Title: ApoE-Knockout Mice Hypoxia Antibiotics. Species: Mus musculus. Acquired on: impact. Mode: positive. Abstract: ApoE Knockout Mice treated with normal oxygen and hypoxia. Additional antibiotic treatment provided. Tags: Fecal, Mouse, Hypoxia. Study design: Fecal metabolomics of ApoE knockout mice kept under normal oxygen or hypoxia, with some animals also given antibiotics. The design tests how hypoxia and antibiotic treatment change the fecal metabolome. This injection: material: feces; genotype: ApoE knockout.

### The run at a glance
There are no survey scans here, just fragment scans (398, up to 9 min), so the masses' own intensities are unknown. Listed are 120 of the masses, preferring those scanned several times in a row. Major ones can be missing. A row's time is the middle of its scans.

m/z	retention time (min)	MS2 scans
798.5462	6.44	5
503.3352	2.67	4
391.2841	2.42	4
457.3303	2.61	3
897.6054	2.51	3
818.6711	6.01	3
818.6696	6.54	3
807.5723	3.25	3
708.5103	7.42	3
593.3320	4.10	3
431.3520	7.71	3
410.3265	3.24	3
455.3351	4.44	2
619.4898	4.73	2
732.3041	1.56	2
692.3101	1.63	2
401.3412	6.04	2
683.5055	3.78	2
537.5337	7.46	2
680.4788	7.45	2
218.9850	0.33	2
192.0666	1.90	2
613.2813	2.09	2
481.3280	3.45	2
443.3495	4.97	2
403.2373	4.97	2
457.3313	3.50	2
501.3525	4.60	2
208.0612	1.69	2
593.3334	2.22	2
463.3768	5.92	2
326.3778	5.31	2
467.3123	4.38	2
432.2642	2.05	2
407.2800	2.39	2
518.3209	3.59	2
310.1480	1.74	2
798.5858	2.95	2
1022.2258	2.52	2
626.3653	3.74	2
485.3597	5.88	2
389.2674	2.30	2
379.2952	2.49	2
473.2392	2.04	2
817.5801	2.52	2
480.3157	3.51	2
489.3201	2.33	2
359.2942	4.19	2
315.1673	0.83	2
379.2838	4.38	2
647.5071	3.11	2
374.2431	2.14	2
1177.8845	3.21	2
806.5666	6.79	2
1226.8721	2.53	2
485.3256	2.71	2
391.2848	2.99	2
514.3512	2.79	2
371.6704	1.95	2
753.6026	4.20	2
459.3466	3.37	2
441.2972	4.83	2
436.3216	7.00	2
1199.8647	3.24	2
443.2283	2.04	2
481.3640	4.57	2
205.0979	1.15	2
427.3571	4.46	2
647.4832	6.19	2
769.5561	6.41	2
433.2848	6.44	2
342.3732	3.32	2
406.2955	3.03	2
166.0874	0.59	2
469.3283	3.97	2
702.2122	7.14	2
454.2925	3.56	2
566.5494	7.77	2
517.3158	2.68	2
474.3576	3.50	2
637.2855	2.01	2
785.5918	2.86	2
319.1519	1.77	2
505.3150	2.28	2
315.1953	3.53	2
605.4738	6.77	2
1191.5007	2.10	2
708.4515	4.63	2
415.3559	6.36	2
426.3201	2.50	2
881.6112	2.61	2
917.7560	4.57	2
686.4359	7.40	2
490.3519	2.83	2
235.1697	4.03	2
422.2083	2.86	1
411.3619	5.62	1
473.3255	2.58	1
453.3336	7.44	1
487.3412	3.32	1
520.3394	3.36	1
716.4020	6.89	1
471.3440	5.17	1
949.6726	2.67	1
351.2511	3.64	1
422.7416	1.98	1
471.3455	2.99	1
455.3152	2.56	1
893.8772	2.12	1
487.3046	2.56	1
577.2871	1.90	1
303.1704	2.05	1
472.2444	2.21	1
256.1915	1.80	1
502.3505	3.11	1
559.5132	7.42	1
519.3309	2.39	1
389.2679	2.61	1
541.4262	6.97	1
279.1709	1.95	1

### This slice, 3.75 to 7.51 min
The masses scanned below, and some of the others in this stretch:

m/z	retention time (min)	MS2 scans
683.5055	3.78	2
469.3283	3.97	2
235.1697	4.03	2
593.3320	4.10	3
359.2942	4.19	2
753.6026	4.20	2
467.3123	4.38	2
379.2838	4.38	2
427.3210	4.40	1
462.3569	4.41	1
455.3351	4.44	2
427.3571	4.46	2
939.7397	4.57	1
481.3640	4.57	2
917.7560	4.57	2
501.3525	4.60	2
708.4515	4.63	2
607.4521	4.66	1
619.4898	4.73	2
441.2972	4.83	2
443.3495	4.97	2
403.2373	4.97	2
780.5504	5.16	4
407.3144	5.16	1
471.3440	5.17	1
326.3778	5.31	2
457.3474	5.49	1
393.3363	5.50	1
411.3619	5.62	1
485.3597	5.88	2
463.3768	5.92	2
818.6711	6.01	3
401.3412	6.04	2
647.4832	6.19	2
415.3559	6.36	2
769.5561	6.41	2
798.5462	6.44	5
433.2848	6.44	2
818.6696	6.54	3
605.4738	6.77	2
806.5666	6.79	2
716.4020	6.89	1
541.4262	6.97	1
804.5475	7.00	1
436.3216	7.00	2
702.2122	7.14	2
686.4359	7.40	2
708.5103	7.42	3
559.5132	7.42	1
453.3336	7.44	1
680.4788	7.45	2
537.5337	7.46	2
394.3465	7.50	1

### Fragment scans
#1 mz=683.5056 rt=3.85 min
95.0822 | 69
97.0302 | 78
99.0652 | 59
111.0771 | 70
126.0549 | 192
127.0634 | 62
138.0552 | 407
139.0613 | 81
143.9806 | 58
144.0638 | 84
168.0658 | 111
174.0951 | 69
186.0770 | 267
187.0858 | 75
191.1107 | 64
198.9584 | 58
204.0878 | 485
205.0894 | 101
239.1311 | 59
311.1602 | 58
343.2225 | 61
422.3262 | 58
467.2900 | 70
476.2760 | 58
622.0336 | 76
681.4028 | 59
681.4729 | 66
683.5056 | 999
By mass alone: 99.0652 C3H7N4+, 97.0302 C5H5O2+.

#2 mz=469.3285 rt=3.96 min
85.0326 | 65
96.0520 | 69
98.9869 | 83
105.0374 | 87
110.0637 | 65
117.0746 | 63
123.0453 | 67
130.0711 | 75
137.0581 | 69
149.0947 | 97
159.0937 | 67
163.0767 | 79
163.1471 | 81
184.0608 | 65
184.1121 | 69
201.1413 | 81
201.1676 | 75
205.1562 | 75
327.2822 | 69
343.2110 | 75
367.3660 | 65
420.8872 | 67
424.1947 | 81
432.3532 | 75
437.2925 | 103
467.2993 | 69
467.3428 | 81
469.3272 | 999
Ion formula probably C30H45O4+. This spectrum alone may not be enough to confirm it.

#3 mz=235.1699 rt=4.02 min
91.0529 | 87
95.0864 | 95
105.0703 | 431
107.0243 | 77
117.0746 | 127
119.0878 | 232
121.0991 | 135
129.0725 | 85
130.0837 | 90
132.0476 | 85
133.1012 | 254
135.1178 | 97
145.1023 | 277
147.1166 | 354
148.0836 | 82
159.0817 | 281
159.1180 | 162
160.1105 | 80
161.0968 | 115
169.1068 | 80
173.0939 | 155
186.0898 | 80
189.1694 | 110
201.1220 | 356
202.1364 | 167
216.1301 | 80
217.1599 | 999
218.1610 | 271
Likely formula C15H22O2 ([M+H]+, ion C15H23O2+).
Fragment ions:
  217.1599 C15H21O+ loss of H2O
  161.0968 C11H13O+ loss of C4H10O
  159.1180 C12H15+ loss of C3H8O2
  147.1166 C11H15+ loss of C4H8O2
  145.1023 C11H13+ loss of C4H10O2
  135.1178 C10H15+
  133.1012 C10H13+
  105.0703 C8H9+
  95.0864 C7H11+
  91.0529 C7H7+

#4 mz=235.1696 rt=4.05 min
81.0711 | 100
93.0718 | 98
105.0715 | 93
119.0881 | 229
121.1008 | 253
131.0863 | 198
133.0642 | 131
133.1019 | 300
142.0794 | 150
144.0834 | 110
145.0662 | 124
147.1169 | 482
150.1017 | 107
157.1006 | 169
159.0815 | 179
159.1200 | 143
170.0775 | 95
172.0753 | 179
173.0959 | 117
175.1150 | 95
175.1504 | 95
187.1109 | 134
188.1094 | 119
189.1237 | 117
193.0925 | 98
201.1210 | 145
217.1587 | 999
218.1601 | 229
Likely formula C15H22O2 ([M+H]+, ion C15H23O2+). Class: Prenol lipids.
Fragment ions:
  217.1587 C15H21O+ loss of H2O
  187.1109 C13H15O+
  175.1504 C13H19+ loss of C2H4O2
  173.0959 C12H13O+
  157.1006 C12H13+
  147.1169 C11H15+ loss of C4H8O2
  133.1019 C10H13+
  133.0642 C9H9O+
  131.0863 C10H11+
  121.1008 C9H13+
  105.0715 C8H9+
  93.0718 C7H9+
  81.0711 C6H9+

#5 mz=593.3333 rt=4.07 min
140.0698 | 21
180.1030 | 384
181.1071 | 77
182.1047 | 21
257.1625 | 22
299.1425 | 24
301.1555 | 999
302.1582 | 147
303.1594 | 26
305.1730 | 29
Ion formula probably C33H45N4O6+. Class: Tetrapyrroles and derivatives. A better scan would help confirm this.
Fragment ions:
  301.1555 C17H21N2O3+
  180.1030 C10H14NO2+
Possible structures for C33H44N4O6 [M+H]+ (probability):
  Urobilinogen, CCC1=C(C)C(Cc2[nH]c(Cc3[nH]c(CC4NC(=O)C(C)=C4CC)c(C)c3CCC(=O)O)c(CCC(=O)O)c2C)NC1=O (0.34)
  not listed (0.66)

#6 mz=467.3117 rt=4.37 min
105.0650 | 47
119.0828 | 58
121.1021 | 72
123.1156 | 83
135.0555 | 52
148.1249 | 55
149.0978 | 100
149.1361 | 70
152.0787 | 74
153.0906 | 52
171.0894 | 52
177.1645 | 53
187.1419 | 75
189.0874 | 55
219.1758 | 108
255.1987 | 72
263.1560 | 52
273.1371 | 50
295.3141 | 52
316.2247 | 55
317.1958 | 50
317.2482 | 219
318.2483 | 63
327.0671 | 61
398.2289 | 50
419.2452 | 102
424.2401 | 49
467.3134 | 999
Ion formula probably C28H44NaO4+. This ion alone may not settle the call.

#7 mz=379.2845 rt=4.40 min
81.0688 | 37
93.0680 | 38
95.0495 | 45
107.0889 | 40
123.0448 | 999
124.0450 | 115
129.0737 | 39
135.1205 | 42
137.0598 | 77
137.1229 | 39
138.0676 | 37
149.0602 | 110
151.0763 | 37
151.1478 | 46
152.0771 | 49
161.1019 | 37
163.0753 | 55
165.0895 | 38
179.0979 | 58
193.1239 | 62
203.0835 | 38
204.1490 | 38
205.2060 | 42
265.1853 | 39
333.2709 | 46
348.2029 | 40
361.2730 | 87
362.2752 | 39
Likely formula C23H38O4 ([M+H]+, ion C23H39O4+).
Fragment ions:
  361.2730 C23H37O3+ loss of H2O
  193.1239 C12H17O2+
  163.0753 C10H11O2+
  151.1478 C11H19+
  149.0602 C9H9O2+
  137.0598 C8H9O2+
  123.0448 C7H7O2+
  95.0495 C6H7O+

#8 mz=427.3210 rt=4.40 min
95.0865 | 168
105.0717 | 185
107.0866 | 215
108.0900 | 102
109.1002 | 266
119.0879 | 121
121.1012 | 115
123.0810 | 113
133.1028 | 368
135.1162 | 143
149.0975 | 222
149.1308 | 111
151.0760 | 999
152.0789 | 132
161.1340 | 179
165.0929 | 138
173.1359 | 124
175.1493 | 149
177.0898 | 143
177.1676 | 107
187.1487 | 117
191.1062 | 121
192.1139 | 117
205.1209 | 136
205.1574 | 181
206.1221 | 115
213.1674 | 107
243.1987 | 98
The ion is C28H43O3+. A better scan would help confirm this.
Fragment ions:
  243.1987 C14H27O3+
  205.1574 C14H21O+
  205.1209 C13H17O2+
  191.1062 C12H15O2+
  187.1487 C14H19+
  177.0898 C11H13O2+
  175.1493 C13H19+
  165.0929 C10H13O2+
  161.1340 C12H17+
  151.0760 C9H11O2+
  149.0975 C10H13O+
  135.1162 C10H15+
  133.1028 C10H13+
  123.0810 C8H11O+
  121.1012 C9H13+
  109.1002 C8H13+
  107.0866 C8H11+
  105.0717 C8H9+
  95.0865 C7H11+
Possible structures for C28H42O3 [M+H]+ (probability):
  13'-Hydroxy-gamma-tocotrienol, CC(=CCCC(C)=CCCC(C)=CCCC1(C)CCc2cc(O)c(C)c(C)c2O1)CO (0.28)
  not listed (0.72)

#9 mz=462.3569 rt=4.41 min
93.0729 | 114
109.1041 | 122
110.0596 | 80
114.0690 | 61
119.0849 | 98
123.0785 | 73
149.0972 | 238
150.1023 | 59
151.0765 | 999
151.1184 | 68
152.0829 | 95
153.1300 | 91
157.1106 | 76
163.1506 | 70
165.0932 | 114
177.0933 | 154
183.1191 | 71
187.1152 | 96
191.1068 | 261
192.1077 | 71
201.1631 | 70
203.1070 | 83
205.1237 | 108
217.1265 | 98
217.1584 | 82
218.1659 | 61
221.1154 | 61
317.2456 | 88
Ion formula probably C28H48NO4+.
Fragment ions:
  317.2456 C21H33O2+
  221.1154 C13H17O3+
  217.1584 C15H21O+
  205.1237 C13H17O2+
  203.1070 C13H15O2+
  201.1631 C15H21+
  191.1068 C12H15O2+
  183.1191 C14H15+
  177.0933 C11H13O2+
  165.0932 C10H13O2+
  151.0765 C9H11O2+
  149.0972 C10H13O+
  119.0849 C9H11+

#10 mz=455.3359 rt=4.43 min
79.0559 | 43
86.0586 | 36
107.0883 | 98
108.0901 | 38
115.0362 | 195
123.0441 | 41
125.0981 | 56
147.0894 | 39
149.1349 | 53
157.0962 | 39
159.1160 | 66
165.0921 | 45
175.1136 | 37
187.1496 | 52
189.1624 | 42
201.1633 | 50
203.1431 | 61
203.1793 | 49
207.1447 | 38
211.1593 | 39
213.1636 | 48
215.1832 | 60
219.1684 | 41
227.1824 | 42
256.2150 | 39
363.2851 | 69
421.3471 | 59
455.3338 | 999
Likely formula C24H48O6 ([M+Na]+, ion C24H48NaO6+). A better scan would help confirm this.
Fragment ions:
  455.3338 precursor
  363.2851 C21H40NaO3+ loss of C3H8O3
  227.1824 C17H23+
  187.1496 C14H19+
  175.1136 C12H15O+
  165.0921 C10H13O2+
  125.0981 C8H13O+
  123.0441 C7H7O2+
  115.0362 C3H8NaO3+
  79.0559 C6H7+

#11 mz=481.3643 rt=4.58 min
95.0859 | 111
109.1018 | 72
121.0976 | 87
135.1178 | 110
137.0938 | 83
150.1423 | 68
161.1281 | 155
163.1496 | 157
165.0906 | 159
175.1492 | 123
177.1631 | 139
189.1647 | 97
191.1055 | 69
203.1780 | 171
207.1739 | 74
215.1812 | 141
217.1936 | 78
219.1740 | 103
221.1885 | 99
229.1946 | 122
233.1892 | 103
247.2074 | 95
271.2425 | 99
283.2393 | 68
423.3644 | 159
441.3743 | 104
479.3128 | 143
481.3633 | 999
Likely formula C30H50O3 ([M+Na]+, ion C30H50NaO3+). A better scan would help confirm this.
Fragment ions:
  481.3633 precursor
  247.2074 C17H27O+
  215.1812 C16H23+
  189.1647 C14H21+
  175.1492 C13H19+
  163.1496 C12H19+
  137.0938 C7H14NaO+
  135.1178 C10H15+
  109.1018 C8H13+
  95.0859 C7H11+

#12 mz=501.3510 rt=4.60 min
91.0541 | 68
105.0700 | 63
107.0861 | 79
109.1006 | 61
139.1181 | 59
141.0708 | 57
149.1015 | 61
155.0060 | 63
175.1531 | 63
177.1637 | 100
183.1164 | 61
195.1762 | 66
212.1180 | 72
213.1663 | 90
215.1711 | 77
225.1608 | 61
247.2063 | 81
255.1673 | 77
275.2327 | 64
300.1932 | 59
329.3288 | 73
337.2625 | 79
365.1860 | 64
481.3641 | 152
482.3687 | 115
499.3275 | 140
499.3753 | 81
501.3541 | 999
Ion formula probably C29H50NaO5+. This ion alone may not settle the call.

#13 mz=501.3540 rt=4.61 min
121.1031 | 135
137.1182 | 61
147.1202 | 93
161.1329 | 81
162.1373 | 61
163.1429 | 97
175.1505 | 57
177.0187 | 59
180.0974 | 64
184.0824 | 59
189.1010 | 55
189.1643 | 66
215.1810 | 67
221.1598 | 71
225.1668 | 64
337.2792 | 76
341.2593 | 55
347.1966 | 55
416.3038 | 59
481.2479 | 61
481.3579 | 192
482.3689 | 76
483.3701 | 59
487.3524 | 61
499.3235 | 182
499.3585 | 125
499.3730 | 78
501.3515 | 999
Ion formula probably C29H50NaO5+. This ion alone may not settle the call.

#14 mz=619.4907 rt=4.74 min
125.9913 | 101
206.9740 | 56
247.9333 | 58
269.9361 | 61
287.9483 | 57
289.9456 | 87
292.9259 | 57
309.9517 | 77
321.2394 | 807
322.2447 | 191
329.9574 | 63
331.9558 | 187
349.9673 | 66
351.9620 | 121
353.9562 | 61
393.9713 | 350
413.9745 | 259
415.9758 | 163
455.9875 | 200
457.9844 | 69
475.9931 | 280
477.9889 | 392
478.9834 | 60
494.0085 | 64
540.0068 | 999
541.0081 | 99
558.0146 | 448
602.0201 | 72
Ion formula probably C36H68NaO6+. A better scan would help confirm this. Some main peaks are unassigned, so the spectrum may be mixed.

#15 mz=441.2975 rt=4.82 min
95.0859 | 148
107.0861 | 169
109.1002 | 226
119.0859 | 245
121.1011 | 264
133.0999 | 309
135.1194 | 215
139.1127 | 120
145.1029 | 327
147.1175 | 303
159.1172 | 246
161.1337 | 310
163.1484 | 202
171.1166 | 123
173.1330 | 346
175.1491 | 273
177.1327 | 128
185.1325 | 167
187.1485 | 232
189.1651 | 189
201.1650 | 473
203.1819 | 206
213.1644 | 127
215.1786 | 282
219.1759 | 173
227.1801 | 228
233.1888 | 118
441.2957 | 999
Ion formula probably C26H42NaO4+.
Fragment ions:
  441.2957 precursor
  219.1759 C15H23O+
  203.1819 C15H23+
  201.1650 C15H21+
  189.1651 C14H21+
  175.1491 C13H19+
  173.1330 C13H17+
  163.1484 C12H19+
  161.1337 C12H17+
  159.1172 C12H15+
  147.1175 C11H15+
  145.1029 C11H13+
  139.1127 C9H15O+
  121.1011 C9H13+
  119.0859 C9H11+
  107.0861 C8H11+
  95.0859 C7H11+

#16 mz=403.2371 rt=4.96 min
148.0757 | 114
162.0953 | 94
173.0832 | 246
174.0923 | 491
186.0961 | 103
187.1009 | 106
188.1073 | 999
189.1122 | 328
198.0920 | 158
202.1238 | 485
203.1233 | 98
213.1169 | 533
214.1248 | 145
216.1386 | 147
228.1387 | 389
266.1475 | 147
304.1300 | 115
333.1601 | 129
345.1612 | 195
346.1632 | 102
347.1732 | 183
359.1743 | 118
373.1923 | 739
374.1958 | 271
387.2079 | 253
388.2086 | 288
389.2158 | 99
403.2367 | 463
Precursor loses C4H8 to 347.1732. Candidate ion formulas, none certain: C18H35N4O4S+, score 0.09.

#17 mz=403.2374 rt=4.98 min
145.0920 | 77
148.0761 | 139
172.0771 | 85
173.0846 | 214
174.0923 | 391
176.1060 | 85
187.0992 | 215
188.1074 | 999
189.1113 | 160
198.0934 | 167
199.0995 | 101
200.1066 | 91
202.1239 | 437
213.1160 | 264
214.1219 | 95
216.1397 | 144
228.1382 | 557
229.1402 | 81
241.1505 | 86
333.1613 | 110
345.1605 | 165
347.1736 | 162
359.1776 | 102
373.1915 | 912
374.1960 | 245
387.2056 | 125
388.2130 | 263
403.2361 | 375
Precursor loses C4H8 to 347.1736. Candidate ion formulas, none certain: C26H31N2O2+, score 0.65; C18H35N4O4S+, score 0.33. If right, neutral C26H30N2O2, [M+H]+. Under C26H31N2O2+: assigned ions: 387.2056 C25H27N2O2+, 373.1915 C24H25N2O2+, 359.1776 C23H23N2O2+, 347.1736 C22H23N2O2+, 345.1605 C22H21N2O2+, 333.1613 C21H21N2O2+, 228.1382 C15H18NO+, 216.1397 C14H18NO+, 202.1239 C13H16NO+, 200.1066 C13H14NO+, 198.0934 C13H12NO+, 188.1074 C12H14NO+, 176.1060 C11H14NO+, 174.0923 C11H12NO+, 172.0771 C11H10NO+, 148.0761 C9H10NO+.

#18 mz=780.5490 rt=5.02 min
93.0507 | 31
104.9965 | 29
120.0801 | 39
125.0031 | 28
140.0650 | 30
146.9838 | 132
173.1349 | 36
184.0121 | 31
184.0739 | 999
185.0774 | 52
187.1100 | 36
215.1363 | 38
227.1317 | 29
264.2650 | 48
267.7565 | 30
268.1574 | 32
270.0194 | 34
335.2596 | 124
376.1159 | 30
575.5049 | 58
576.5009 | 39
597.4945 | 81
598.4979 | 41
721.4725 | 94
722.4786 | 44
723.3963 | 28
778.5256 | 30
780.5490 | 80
Likely formula C44H78NO8P ([M+H]+, ion C44H79NO8P+). Class: Glycerophospholipids.
Fragment ions:
  780.5490 precursor
  597.4945 C39H65O4+
  575.5049 C37H67O4+
  335.2596 C21H35O3+
  184.0739 C5H15NO4P+
  146.9838 C4H4O4P+

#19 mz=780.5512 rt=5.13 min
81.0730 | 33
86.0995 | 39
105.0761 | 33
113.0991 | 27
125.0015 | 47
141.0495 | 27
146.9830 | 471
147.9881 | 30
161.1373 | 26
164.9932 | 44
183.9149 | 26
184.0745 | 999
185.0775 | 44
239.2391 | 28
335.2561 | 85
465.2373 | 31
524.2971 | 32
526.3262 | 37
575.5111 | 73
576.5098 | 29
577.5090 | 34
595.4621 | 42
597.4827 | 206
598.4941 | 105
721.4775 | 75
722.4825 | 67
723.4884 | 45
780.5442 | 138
Ion formula probably C42H80NNaO8P+. Class: Glycerophospholipids.
Fragment ions:
  723.4884 C39H73NaO8P+ loss of C3H7N
  722.4825 C38H70NNaO8P+ loss of C4H10
  721.4775 C39H71NaO8P+ loss of C3H9N
  575.5111 C37H67O4+
  164.9932 C2H7NaO5P+

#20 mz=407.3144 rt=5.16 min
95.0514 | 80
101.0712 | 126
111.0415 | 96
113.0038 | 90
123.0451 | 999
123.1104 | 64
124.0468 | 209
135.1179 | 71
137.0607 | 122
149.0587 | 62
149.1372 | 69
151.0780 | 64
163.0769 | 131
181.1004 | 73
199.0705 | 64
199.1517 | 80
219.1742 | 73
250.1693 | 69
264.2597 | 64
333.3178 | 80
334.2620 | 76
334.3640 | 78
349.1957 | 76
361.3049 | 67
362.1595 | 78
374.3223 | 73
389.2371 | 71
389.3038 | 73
Likely formula C25H42O4 ([M+H]+, ion C25H43O4+).
Fragment ions:
  389.3038 C25H41O3+ loss of H2O
  333.3178 C23H41O+ loss of C2H2O3
  219.1742 C15H23O+
  181.1004 C14H13+
  163.0769 C10H11O2+
  149.0587 C9H9O2+
  137.0607 C8H9O2+
  135.1179 C10H15+
  123.0451 C7H7O2+

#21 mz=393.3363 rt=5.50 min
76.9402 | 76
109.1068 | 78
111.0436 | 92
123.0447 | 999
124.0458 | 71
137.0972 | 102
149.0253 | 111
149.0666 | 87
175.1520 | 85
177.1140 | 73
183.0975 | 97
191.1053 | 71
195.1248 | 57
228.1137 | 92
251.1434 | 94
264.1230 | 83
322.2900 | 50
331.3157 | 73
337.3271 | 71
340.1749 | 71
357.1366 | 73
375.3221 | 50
Ion formula probably C25H45O3+. A better scan would help confirm this.
Fragment ions:
  191.1053 C12H15O2+
  137.0972 C9H13O+
  123.0447 C7H7O2+
  111.0436 C6H7O2+

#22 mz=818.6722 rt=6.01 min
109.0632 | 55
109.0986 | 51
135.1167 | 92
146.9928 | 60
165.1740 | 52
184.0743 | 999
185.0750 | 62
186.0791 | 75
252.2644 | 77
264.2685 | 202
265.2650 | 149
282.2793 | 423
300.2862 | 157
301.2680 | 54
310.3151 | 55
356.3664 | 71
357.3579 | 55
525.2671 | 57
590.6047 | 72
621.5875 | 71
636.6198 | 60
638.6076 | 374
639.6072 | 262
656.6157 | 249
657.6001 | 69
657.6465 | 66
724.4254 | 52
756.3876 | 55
Precursor loses C6H10O5 to 656.6157, C6H12O6 to 638.6076. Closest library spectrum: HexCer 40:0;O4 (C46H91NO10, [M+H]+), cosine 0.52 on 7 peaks; too weak to name it. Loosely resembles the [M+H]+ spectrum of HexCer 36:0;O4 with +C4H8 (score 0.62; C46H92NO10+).

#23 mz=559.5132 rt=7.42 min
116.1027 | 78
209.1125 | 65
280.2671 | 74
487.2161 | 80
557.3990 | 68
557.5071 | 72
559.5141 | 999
The ion is C34H68N2NaO2+. This ion alone may not settle the call.

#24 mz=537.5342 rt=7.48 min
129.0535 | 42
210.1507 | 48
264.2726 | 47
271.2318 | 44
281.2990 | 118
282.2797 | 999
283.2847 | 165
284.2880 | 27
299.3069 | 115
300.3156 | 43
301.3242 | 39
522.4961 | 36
Tentatively N-[2-(hexadecanoylamino)ethyl]hexadecanamide, CCCCCCCCCCCCCCCC(=O)NCCNC(=O)CCCCCCCCCCCCCCC or a related isomer (C34H68N2O2, [M+H]+). Class: Fatty Acyls.
Fragment ions:
  299.3069 C18H39N2O+
  282.2797 C18H36NO+
  281.2990 C18H37N2+
  210.1507 C12H20NO2+

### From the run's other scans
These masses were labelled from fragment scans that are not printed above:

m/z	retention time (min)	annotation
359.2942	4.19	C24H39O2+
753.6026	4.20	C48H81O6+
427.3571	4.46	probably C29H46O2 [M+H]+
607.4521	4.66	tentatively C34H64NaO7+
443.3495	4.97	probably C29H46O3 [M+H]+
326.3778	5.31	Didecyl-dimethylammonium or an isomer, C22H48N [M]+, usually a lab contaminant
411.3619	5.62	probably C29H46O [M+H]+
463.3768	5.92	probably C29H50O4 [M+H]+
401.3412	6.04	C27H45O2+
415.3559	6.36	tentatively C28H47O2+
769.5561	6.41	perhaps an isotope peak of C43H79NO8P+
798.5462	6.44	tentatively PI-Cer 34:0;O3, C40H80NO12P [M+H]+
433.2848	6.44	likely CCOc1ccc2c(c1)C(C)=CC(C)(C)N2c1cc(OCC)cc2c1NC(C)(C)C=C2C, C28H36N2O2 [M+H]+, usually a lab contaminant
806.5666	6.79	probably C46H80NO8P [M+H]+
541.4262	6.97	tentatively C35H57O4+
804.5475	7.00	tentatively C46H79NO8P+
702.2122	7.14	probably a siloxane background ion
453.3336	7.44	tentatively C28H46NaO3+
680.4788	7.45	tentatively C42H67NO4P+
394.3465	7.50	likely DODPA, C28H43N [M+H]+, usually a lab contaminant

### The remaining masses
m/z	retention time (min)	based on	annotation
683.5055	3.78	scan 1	no label
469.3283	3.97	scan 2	tentatively C30H45O4+
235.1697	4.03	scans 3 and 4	probably C15H22O2 [M+H]+
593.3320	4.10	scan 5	tentatively C33H45N4O6+
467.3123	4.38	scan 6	tentatively C28H44NaO4+
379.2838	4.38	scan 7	probably C23H38O4 [M+H]+
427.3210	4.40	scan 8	probably C28H43O3+
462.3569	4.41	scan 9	tentatively C28H48NO4+
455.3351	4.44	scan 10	probably C24H48O6 [M+Na]+
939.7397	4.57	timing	probably [2M+Na]+ of the molecule that gives 481.3640 (C30H50O3)
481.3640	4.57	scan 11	probably C30H50O3 [M+Na]+
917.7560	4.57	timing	probably [2M+H]+ of the molecule that gives 481.3640 (C30H50O3)
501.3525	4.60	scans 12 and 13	tentatively C29H50NaO5+
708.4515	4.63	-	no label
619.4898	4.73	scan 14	tentatively C36H68NaO6+ (the spectrum may be mixed)
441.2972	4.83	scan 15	tentatively C26H42NaO4+
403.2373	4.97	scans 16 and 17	no label
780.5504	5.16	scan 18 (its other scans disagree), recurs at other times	probably C44H78NO8P [M+H]+ (perhaps background, or a peak's tail)
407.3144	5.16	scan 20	probably C25H42O4 [M+H]+
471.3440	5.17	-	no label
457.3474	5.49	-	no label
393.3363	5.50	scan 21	tentatively C25H45O3+
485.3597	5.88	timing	probably [M+Na]+ of the molecule that gives 463.3768 (C29H50O4)
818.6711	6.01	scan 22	no label
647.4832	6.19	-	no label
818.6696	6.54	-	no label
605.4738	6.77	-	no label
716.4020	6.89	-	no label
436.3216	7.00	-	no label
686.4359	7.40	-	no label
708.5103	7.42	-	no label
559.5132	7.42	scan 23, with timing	probably [M+Na]+ of the molecule that gives 537.5337 (tentatively N-[2-(hexadecanoylamino)ethyl]hexadecanamide or an isomer), usually a lab contaminant
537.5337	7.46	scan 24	tentatively N-[2-(hexadecanoylamino)ethyl]hexadecanamide or an isomer, C34H68N2O2 [M+H]+, usually a lab contaminant

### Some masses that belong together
- At 4.57 min, 3 masses probably come from one molecule, C30H50O3: 481.3640 [M+Na]+, 917.7560 [2M+H]+ and 939.7397 [2M+Na]+.
- At 5.92 min, 2 masses probably come from one molecule, C29H50O4: 463.3768 [M+H]+ and 485.3597 [M+Na]+.
- At 7.46 min, 2 masses probably come from one molecule, tentatively N-[2-(hexadecanoylamino)ethyl]hexadecanamide or an isomer (C34H68N2O2), usually a lab contaminant: 537.5337 [M+H]+ and 559.5132 [M+Na]+.